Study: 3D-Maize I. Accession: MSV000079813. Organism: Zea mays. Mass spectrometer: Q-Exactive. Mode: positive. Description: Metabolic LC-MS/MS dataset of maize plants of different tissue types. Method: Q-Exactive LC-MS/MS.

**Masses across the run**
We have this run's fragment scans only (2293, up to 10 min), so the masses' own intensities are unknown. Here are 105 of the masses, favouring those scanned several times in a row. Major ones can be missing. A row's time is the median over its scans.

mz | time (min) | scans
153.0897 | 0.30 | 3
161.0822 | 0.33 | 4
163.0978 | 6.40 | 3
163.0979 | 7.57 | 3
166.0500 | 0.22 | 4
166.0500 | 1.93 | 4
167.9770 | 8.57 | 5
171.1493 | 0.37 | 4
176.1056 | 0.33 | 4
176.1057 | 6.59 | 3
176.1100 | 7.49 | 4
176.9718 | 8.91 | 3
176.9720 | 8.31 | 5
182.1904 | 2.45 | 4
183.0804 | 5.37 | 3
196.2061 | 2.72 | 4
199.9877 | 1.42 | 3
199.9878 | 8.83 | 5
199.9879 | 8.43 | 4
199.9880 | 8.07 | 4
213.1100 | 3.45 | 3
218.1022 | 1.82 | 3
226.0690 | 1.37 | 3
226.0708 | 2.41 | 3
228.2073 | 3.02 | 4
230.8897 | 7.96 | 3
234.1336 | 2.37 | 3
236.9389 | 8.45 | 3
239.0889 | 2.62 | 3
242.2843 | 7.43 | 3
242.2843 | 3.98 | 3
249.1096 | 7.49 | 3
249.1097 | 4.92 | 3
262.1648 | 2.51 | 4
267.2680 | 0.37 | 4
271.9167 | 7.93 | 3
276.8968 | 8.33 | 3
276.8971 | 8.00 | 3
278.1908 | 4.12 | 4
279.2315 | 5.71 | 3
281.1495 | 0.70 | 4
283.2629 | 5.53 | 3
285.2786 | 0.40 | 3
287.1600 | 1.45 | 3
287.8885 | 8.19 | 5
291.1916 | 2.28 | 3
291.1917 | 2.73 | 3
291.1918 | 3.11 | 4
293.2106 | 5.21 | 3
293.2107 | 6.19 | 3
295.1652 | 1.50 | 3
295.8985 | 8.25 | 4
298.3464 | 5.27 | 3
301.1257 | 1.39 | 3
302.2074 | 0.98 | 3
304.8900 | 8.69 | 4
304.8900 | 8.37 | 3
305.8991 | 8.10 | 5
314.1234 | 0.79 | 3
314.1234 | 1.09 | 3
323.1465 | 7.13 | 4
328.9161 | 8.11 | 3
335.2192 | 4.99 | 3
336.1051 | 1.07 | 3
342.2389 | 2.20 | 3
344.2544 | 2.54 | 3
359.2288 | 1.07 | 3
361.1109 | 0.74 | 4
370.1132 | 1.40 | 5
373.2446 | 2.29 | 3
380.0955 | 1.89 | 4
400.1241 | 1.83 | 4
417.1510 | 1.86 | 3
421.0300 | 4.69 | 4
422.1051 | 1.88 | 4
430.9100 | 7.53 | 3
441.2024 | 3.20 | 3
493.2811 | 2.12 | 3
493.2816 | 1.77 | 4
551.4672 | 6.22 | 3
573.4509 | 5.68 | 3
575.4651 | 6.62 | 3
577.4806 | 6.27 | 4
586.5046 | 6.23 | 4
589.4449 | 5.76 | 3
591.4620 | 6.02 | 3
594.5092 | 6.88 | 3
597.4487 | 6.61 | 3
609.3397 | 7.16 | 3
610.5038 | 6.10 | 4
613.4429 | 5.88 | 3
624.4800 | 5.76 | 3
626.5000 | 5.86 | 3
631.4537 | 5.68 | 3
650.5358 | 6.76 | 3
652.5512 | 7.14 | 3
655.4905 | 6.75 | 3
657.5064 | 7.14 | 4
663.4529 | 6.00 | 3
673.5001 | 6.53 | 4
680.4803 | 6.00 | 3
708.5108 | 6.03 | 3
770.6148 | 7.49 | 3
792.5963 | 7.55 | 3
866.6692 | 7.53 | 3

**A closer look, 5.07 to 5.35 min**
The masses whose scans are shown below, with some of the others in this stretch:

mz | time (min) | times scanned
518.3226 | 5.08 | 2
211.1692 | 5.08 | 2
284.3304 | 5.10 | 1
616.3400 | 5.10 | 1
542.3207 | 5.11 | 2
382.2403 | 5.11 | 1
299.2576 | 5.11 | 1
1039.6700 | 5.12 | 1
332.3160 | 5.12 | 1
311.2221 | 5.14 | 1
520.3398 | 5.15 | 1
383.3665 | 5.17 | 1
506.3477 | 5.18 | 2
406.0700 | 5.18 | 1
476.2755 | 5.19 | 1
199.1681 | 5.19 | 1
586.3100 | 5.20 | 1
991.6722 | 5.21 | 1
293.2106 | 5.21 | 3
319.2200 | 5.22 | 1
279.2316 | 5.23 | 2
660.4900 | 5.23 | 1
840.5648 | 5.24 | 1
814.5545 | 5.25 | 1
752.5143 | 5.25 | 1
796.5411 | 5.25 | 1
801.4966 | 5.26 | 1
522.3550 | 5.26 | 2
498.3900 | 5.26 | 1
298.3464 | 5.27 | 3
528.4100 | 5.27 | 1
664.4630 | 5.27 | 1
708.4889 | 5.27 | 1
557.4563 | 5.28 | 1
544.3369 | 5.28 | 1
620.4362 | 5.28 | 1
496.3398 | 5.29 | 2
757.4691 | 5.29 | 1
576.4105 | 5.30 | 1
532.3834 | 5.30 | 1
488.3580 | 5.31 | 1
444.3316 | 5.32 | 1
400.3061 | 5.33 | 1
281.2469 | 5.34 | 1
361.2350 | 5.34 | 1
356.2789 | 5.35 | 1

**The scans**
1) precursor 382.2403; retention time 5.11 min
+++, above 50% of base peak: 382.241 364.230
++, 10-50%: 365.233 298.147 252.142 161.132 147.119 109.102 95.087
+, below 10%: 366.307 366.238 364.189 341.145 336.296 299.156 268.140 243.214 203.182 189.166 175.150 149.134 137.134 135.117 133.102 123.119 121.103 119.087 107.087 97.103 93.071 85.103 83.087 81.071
Tentative composition C21H36NO3S+.

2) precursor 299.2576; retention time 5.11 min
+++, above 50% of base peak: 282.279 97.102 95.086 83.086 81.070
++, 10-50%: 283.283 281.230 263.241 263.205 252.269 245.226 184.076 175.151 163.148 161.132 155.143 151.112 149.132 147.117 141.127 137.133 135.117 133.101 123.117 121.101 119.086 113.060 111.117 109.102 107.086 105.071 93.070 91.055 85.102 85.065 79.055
Ion formula C18H35O3+; adduct and structure open. (p = 1.00). Class: Fatty Acyls.
Assigned peaks:
245.226 = C18H29+ loss of 3 H2O
163.148 = C12H19+
161.132 = C12H17+
155.143 = C10H19O+ loss of C8H16O2
151.112 = C10H15O+
149.132 = C11H17+
147.117 = C11H15+
141.127 = C9H17O+ loss of C9H18O2
137.133 = C10H17+ loss of C8H18O3
135.117 = C10H15+
133.101 = C10H13+
123.117 = C9H15+ loss of C9H20O3
121.101 = C9H13+
119.086 = C9H11+
113.060 = C6H9O2+ loss of C12H26O
111.117 = C8H15+ loss of C10H20O3
109.102 = C8H13+ loss of C10H22O3
107.086 = C8H11+
97.102 = C7H13+
95.086 = C7H11+
93.070 = C7H9+
91.055 = C7H7+
85.102 = C6H13+
85.065 = C5H9O+
83.086 = C6H11+
81.070 = C6H9+
79.055 = C6H7+

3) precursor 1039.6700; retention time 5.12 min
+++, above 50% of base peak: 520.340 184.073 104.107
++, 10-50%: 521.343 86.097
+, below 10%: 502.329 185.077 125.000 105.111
Tentative composition C52H101N2O14P2+. (p = 0.84). Class: Glycerophospholipids.
Assigned peaks:
502.329 = C26H49NO6P+
184.073 = C5H15NO4P+
125.000 = C2H6O4P+
104.107 = C5H14NO+
86.097 = C5H12N+

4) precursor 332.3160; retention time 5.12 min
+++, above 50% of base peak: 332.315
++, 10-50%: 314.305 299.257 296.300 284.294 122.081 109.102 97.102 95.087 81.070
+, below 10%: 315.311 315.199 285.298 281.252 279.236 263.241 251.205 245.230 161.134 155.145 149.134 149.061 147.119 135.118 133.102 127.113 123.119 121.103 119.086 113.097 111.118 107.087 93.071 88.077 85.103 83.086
Tentative composition C19H42NO3+. A better scan would help confirm this.

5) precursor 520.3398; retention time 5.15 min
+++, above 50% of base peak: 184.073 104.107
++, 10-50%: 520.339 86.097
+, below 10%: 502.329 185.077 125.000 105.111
lysophosphatidylcholine; LPC 18:2; C26H50NO7P; [M+H]+.
Assigned peaks:
520.339 = precursor
502.329 = C26H49NO6P+ loss of H2O
184.073 = C5H15NO4P+
125.000 = C2H6O4P+
104.107 = C5H14NO+
86.097 = C5H12N+

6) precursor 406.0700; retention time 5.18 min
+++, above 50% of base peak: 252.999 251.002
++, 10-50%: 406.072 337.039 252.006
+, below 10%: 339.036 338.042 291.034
Likely Difenoconazole, CC1COC(Cn2cncn2)(c2ccc(Oc3ccc(Cl)cc3)cc2Cl)O1 (C19H17Cl2N3O3, [M+H]+). (p = 0.89). Class: Benzene and substituted derivatives.
Ranked candidates for C19H17Cl2N3O3 [M+H]+:
0.89 Difenoconazole, CC1COC(Cn2cncn2)(c2ccc(Oc3ccc(Cl)cc3)cc2Cl)O1
0.11 something else
Assigned peaks:
406.072 = precursor
337.039 = C15H13Cl2N3O2+•
251.002 = C13H9Cl2O+ loss of C6H9N3O2

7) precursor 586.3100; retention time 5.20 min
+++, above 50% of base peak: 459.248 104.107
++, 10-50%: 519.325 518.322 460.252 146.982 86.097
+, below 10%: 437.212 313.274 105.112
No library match. Formula candidates: C35H44N3O3S+ 0.23. Low-mass fragments fit 104.107 C5H14NO+, 86.097 C5H12N+.

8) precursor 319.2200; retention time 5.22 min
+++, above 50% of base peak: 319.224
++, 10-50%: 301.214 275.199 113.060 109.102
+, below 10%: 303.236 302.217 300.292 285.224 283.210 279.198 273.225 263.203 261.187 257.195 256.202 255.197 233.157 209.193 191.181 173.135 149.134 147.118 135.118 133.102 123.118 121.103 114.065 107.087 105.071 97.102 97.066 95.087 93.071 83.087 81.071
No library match. Formula: undetermined. Low-mass fragments fit 113.060 C6H9O2+, 109.102 C8H13+.

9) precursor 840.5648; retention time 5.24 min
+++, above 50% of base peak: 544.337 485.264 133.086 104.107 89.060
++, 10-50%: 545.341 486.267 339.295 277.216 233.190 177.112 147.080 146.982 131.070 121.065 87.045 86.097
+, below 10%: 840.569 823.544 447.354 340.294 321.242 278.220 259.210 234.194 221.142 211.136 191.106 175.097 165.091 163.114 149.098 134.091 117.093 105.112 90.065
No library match. Formula: undetermined. Low-mass fragments fit 133.086 C6H13O3+, 131.070 C6H11O3+, 121.065 C8H9O+, 104.107 C5H14NO+, 89.060 C4H9O2+, 87.045 C4H7O2+, 86.097 C5H12N+.

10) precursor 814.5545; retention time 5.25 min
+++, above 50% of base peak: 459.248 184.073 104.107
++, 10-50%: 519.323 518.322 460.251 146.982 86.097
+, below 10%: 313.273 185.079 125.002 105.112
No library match. Formula: undetermined. Low-mass fragments fit 104.107 C5H14NO+, 86.097 C5H12N+.

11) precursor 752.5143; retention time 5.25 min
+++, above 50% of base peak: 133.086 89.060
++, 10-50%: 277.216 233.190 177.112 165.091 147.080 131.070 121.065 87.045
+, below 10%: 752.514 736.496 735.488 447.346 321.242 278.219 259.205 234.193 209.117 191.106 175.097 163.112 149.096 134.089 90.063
Likely CC(C)(C)CC(C)(C)c1ccc(OCCOCCOCCOCCOCCOCCOCCOCCOCCOCCOCCOCCO)cc1 (C38H70O13, [M+NH4]+). (p = 0.72). Class: Benzene and substituted derivatives.
Ranked candidates for C38H70O13 [M+NH4]+:
0.72 CC(C)(C)CC(C)(C)c1ccc(OCCOCCOCCOCCOCCOCCOCCOCCOCCOCCOCCOCCO)cc1
0.04 CCCCCCCCc1ccc(OCCOCCOCCOCCOCCOCCOCCOCCOCCOCCOCCOCCO)cc1
0.24 something else
Assigned peaks:
752.514 = precursor
735.488 = C38H71O13+ loss of NH3
321.242 = C20H33O3+
277.216 = C18H29O2+
233.190 = C16H25O+
177.112 = C8H17O4+
175.097 = C8H15O4+
165.091 = C10H13O2+
149.096 = C10H13O+
147.080 = C10H11O+
133.086 = C6H13O3+
131.070 = C6H11O3+
121.065 = C8H9O+
89.060 = C4H9O2+
87.045 = C4H7O2+

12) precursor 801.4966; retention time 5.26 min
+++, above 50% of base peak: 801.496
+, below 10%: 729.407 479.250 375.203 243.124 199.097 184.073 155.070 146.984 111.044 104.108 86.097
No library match. Formula: undetermined. Low-mass fragments fit 155.070 C8H11O3+, 86.097 C5H12N+.

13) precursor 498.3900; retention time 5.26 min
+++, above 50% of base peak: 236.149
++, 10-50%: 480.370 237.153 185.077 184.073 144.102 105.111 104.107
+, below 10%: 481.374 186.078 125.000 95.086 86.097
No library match. Formula: undetermined. Low-mass fragments fit 104.107 C5H14NO+, 86.097 C5H12N+.

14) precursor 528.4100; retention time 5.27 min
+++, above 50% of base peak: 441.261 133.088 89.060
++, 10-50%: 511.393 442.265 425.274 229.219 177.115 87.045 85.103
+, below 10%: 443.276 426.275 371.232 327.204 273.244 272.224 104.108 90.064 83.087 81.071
Ion C26H58NO9+, likely [M+NH4]+ of C26H54O9; structure open.

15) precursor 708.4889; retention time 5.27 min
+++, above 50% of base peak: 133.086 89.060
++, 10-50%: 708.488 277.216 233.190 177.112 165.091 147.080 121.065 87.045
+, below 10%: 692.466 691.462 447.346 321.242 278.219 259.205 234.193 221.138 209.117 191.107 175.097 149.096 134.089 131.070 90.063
[M+NH4]+ of C36H66O12; best candidate, uncertain: Octoxynol-11, CC(C)(C)CC(C)(C)c1ccc(OCCOCCOCCOCCOCCOCCOCCOCCOCCOCCOCCO)cc1. (p = 0.58).
Ranked candidates for C36H66O12 [M+NH4]+:
0.58 Octoxynol-11, CC(C)(C)CC(C)(C)c1ccc(OCCOCCOCCOCCOCCOCCOCCOCCOCCOCCOCCO)cc1
0.08 CCCCCCCCc1ccc(OCCOCCOCCOCCOCCOCCOCCOCCOCCOCCOCCO)cc1
0.34 something else
Assigned peaks:
708.488 = precursor
691.462 = C36H67O12+ loss of NH3
321.242 = C20H33O3+
233.190 = C16H25O+
221.138 = C10H21O5+
191.107 = C12H15O2+
177.112 = C8H17O4+
175.097 = C8H15O4+
165.091 = C10H13O2+
149.096 = C10H13O+
147.080 = C10H11O+
133.086 = C6H13O3+
131.070 = C6H11O3+
121.065 = C8H9O+
89.060 = C4H9O2+
87.045 = C4H7O2+

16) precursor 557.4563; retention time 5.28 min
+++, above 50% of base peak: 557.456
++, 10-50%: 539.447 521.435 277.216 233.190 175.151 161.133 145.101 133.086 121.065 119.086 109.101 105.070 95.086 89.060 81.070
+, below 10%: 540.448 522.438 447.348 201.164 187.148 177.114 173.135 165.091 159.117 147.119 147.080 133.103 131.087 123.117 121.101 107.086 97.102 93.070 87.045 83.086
Tentative composition C36H61O4+. (p = 0.66).
Assigned peaks:
557.456 = precursor
539.447 = C36H59O3+ loss of H2O
521.435 = C36H57O2+ loss of 2 H2O
447.348 = C28H47O4+ loss of C8H14
233.190 = C16H25O+
201.164 = C15H21+
187.148 = C14H19+
165.091 = C10H13O2+
161.133 = C12H17+
159.117 = C12H15+
147.080 = C10H11O+
145.101 = C11H13+
123.117 = C9H15+
121.101 = C9H13+
121.065 = C8H9O+
119.086 = C9H11+
109.101 = C8H13+
107.086 = C8H11+
105.070 = C8H9+
97.102 = C7H13+
95.086 = C7H11+
93.070 = C7H9+
87.045 = C4H7O2+
83.086 = C6H11+
81.070 = C6H9+

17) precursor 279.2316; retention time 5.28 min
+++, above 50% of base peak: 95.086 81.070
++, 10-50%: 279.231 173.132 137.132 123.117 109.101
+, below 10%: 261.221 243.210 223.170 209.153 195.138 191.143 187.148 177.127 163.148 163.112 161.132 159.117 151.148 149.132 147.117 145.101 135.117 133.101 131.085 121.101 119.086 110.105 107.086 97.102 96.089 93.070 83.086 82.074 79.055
FA 18:3, C18H30O2, [M+H]+ (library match). (fatty acid).
Assigned peaks:
279.231 = precursor
223.170 = C14H23O2+ loss of C4H8
209.153 = C13H21O2+ loss of C5H10
195.138 = C12H19O2+ loss of C6H12
191.143 = C13H19O+ loss of C5H12O
177.127 = C12H17O+ loss of C6H14O
163.148 = C12H19+ loss of C6H12O2
163.112 = C11H15O+ loss of C7H16O
161.132 = C12H17+ loss of C6H14O2
151.148 = C11H19+ loss of C7H12O2
149.132 = C11H17+ loss of C7H14O2
147.117 = C11H15+ loss of C7H16O2
145.101 = C11H13+
137.132 = C10H17+ loss of C8H14O2
135.117 = C10H15+ loss of C8H16O2
133.101 = C10H13+ loss of C8H18O2
131.085 = C10H11+
123.117 = C9H15+ loss of C9H16O2
121.101 = C9H13+ loss of C9H18O2
119.086 = C9H11+ loss of C9H20O2
109.101 = C8H13+ loss of C10H18O2
107.086 = C8H11+ loss of C10H20O2
97.102 = C7H13+ loss of C11H18O2
95.086 = C7H11+ loss of C11H20O2
93.070 = C7H9+ loss of C11H22O2
83.086 = C6H11+ loss of C12H20O2
81.070 = C6H9+ loss of C12H22O2
79.055 = C6H7+

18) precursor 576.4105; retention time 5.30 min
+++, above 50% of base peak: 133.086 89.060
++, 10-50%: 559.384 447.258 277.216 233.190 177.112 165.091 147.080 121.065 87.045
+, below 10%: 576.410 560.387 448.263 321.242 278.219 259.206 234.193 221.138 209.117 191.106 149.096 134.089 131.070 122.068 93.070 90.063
[M+NH4]+ of C30H54O9; best candidate, uncertain: Anapoe-X-114, CC(C)(C)CC(C)(C)c1ccc(OCCOCCOCCOCCOCCOCCOCCOCCO)cc1. (p = 0.53).
Ranked candidates for C30H54O9 [M+NH4]+:
0.53 Anapoe-X-114, CC(C)(C)CC(C)(C)c1ccc(OCCOCCOCCOCCOCCOCCOCCOCCO)cc1
0.11 CCCCCCCCc1ccc(OCCOCCOCCOCCOCCOCCOCCOCCO)cc1
0.36 something else
Assigned peaks:
576.410 = precursor
559.384 = C30H55O9+ loss of NH3
233.190 = C16H25O+
221.138 = C10H21O5+
209.117 = C12H17O3+
177.112 = C8H17O4+
165.091 = C10H13O2+
149.096 = C10H13O+
147.080 = C10H11O+
133.086 = C6H13O3+
131.070 = C6H11O3+
121.065 = C8H9O+
89.060 = C4H9O2+
87.045 = C4H7O2+

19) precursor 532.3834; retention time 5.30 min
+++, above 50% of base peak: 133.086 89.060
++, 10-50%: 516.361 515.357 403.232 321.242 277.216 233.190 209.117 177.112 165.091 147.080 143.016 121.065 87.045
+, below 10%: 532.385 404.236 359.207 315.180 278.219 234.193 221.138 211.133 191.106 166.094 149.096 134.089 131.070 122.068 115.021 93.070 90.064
Likely CC(C)(C)CC(C)(C)c1ccc(OCCOCCOCCOCCOCCOCCOCCO)cc1 (C28H50O8, [M+NH4]+). (p = 0.74). Class: Benzene and substituted derivatives.
Ranked candidates for C28H50O8 [M+NH4]+:
0.74 CC(C)(C)CC(C)(C)c1ccc(OCCOCCOCCOCCOCCOCCOCCO)cc1
0.26 something else
Assigned peaks:
532.385 = precursor
515.357 = C28H51O8+ loss of NH3
403.232 = C20H35O8+ loss of C8H19N
315.180 = C16H27O6+
233.190 = C16H25O+
209.117 = C12H17O3+
165.091 = C10H13O2+
149.096 = C10H13O+
147.080 = C10H11O+
121.065 = C8H9O+
93.070 = C7H9+
87.045 = C4H7O2+

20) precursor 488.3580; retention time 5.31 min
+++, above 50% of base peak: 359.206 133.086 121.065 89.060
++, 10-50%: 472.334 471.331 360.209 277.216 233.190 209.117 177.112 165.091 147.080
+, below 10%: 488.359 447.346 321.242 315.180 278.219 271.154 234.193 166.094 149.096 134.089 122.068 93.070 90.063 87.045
Likely CC(C)(C)CC(C)(C)c1ccc(OCCOCCOCCOCCOCCOCCO)cc1 (C26H46O7, [M+NH4]+). (p = 0.77). Class: Benzene and substituted derivatives.
Ranked candidates for C26H46O7 [M+NH4]+:
0.77 CC(C)(C)CC(C)(C)c1ccc(OCCOCCOCCOCCOCCOCCO)cc1
0.23 something else
Assigned peaks:
488.359 = precursor
471.331 = C26H47O7+ loss of NH3
359.206 = C18H31O7+ loss of C8H19N
271.154 = C14H23O5+
233.190 = C16H25O+
209.117 = C12H17O3+
165.091 = C10H13O2+
147.080 = C10H11O+
121.065 = C8H9O+
93.070 = C7H9+
87.045 = C4H7O2+

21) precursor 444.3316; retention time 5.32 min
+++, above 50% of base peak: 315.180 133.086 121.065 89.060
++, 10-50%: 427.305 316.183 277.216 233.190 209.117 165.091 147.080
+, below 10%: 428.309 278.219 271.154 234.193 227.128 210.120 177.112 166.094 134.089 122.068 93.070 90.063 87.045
Likely CC(C)(C)CC(C)(C)c1ccc(OCCOCCOCCOCCOCCO)cc1 (C24H42O6, [M+NH4]+). (p = 0.75). Class: Benzene and substituted derivatives.
Ranked candidates for C24H42O6 [M+NH4]+:
0.75 CC(C)(C)CC(C)(C)c1ccc(OCCOCCOCCOCCOCCO)cc1
0.25 something else
Assigned peaks:
427.305 = C24H43O6+ loss of NH3
315.180 = C16H27O6+ loss of C8H19N
233.190 = C16H25O+
227.128 = C12H19O4+
209.117 = C12H17O3+
165.091 = C10H13O2+
147.080 = C10H11O+
121.065 = C8H9O+
93.070 = C7H9+

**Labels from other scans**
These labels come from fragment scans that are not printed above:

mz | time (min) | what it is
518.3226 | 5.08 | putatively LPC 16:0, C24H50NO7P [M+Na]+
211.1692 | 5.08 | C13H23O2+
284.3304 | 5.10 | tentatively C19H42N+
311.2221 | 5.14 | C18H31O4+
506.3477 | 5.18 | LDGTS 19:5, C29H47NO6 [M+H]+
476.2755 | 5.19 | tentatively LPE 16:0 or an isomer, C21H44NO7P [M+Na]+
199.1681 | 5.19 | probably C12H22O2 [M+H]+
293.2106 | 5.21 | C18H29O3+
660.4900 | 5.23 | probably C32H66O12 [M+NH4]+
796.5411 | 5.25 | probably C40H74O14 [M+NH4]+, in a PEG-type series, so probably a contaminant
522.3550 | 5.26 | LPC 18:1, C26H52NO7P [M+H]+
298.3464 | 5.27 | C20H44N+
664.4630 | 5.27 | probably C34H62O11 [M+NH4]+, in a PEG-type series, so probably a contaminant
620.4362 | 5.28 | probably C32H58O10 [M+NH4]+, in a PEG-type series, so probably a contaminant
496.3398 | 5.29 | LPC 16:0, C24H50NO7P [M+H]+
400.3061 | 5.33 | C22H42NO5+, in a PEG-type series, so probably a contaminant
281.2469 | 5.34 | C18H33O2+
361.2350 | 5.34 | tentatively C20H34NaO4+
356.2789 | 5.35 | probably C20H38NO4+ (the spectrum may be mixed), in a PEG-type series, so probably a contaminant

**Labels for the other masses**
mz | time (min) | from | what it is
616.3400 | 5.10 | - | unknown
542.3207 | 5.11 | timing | probably [M+Na]+ of the molecule that gives 520.3398 (LPC 18:2)
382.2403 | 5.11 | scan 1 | tentatively C21H36NO3S+
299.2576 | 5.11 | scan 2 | C18H35O3+
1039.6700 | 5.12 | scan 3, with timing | probably [2M+H]+ of the molecule that gives 520.3398 (LPC 18:2)
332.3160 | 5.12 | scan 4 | tentatively C19H42NO3+
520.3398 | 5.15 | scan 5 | LPC 18:2, C26H50NO7P [M+H]+
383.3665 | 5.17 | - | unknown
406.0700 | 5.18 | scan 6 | likely Difenoconazole, C19H17Cl2N3O3 [M+H]+
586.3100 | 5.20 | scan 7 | unknown
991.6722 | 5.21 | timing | probably [2M+H]+ of the molecule that gives 496.3398 (LPC 16:0)
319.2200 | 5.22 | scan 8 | unknown
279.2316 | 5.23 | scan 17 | putatively FA 18:3, C18H30O2 [M+H]+
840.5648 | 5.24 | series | likely an ethoxylated polymer, one of a series with steps of C2H4O
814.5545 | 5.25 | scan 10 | unknown
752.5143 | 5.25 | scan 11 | likely CC(C)(C)CC(C)(C)c1ccc(OCCOCCOCCOCCOCCOCCOCCOCCOCCOCCOCCOCCO)cc1, C38H70O13 [M+NH4]+, usually a lab contaminant
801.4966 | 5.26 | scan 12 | unknown
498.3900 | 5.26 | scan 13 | unknown
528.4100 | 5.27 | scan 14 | probably C26H54O9 [M+NH4]+
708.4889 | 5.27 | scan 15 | tentatively Octoxynol-11, C36H66O12 [M+NH4]+, usually a lab contaminant
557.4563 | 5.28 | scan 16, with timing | probably [2M+H]+ of the molecule that gives 279.2316 (putatively FA 18:3)
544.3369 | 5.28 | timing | probably [M+Na]+ of the molecule that gives 522.3550 (LPC 18:1)
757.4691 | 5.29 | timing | probably [M+Na]+ of the molecule that gives 752.5143 (C38H70O13), usually a lab contaminant
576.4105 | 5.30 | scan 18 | tentatively Anapoe-X-114, C30H54O9 [M+NH4]+, usually a lab contaminant
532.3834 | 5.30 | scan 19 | likely CC(C)(C)CC(C)(C)c1ccc(OCCOCCOCCOCCOCCOCCOCCO)cc1, C28H50O8 [M+NH4]+, usually a lab contaminant
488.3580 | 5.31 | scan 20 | likely CC(C)(C)CC(C)(C)c1ccc(OCCOCCOCCOCCOCCOCCO)cc1, C26H46O7 [M+NH4]+, usually a lab contaminant
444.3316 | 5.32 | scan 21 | likely CC(C)(C)CC(C)(C)c1ccc(OCCOCCOCCOCCOCCO)cc1, C24H42O6 [M+NH4]+, usually a lab contaminant

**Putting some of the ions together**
- At 5.15 min, 3 masses probably come from one molecule, LPC 18:2 (C26H50NO7P): 520.3398 [M+H]+, 542.3207 [M+Na]+ and 1039.6700 [2M+H]+.
- At 5.23 min, 2 masses probably come from one molecule, putatively FA 18:3 (C18H30O2): 279.2316 [M+H]+ and 557.4563 [2M+H]+.
- At 5.25 min, 2 masses probably come from one molecule, likely CC(C)(C)CC(C)(C)c1ccc(OCCOCCOCCOCCOCCOCCOCCOCCOCCOCCOCCOCCO)cc1 (C38H70O13), usually a lab contaminant: 752.5143 [M+NH4]+ and 757.4691 [M+Na]+.
- At 5.26 min, 2 masses probably come from one molecule, LPC 18:1 (C26H52NO7P): 522.3550 [M+H]+ and 544.3369 [M+Na]+.
- At 5.29 min, 2 masses probably come from one molecule, LPC 16:0 (C24H50NO7P): 496.3398 [M+H]+ and 991.6722 [2M+H]+.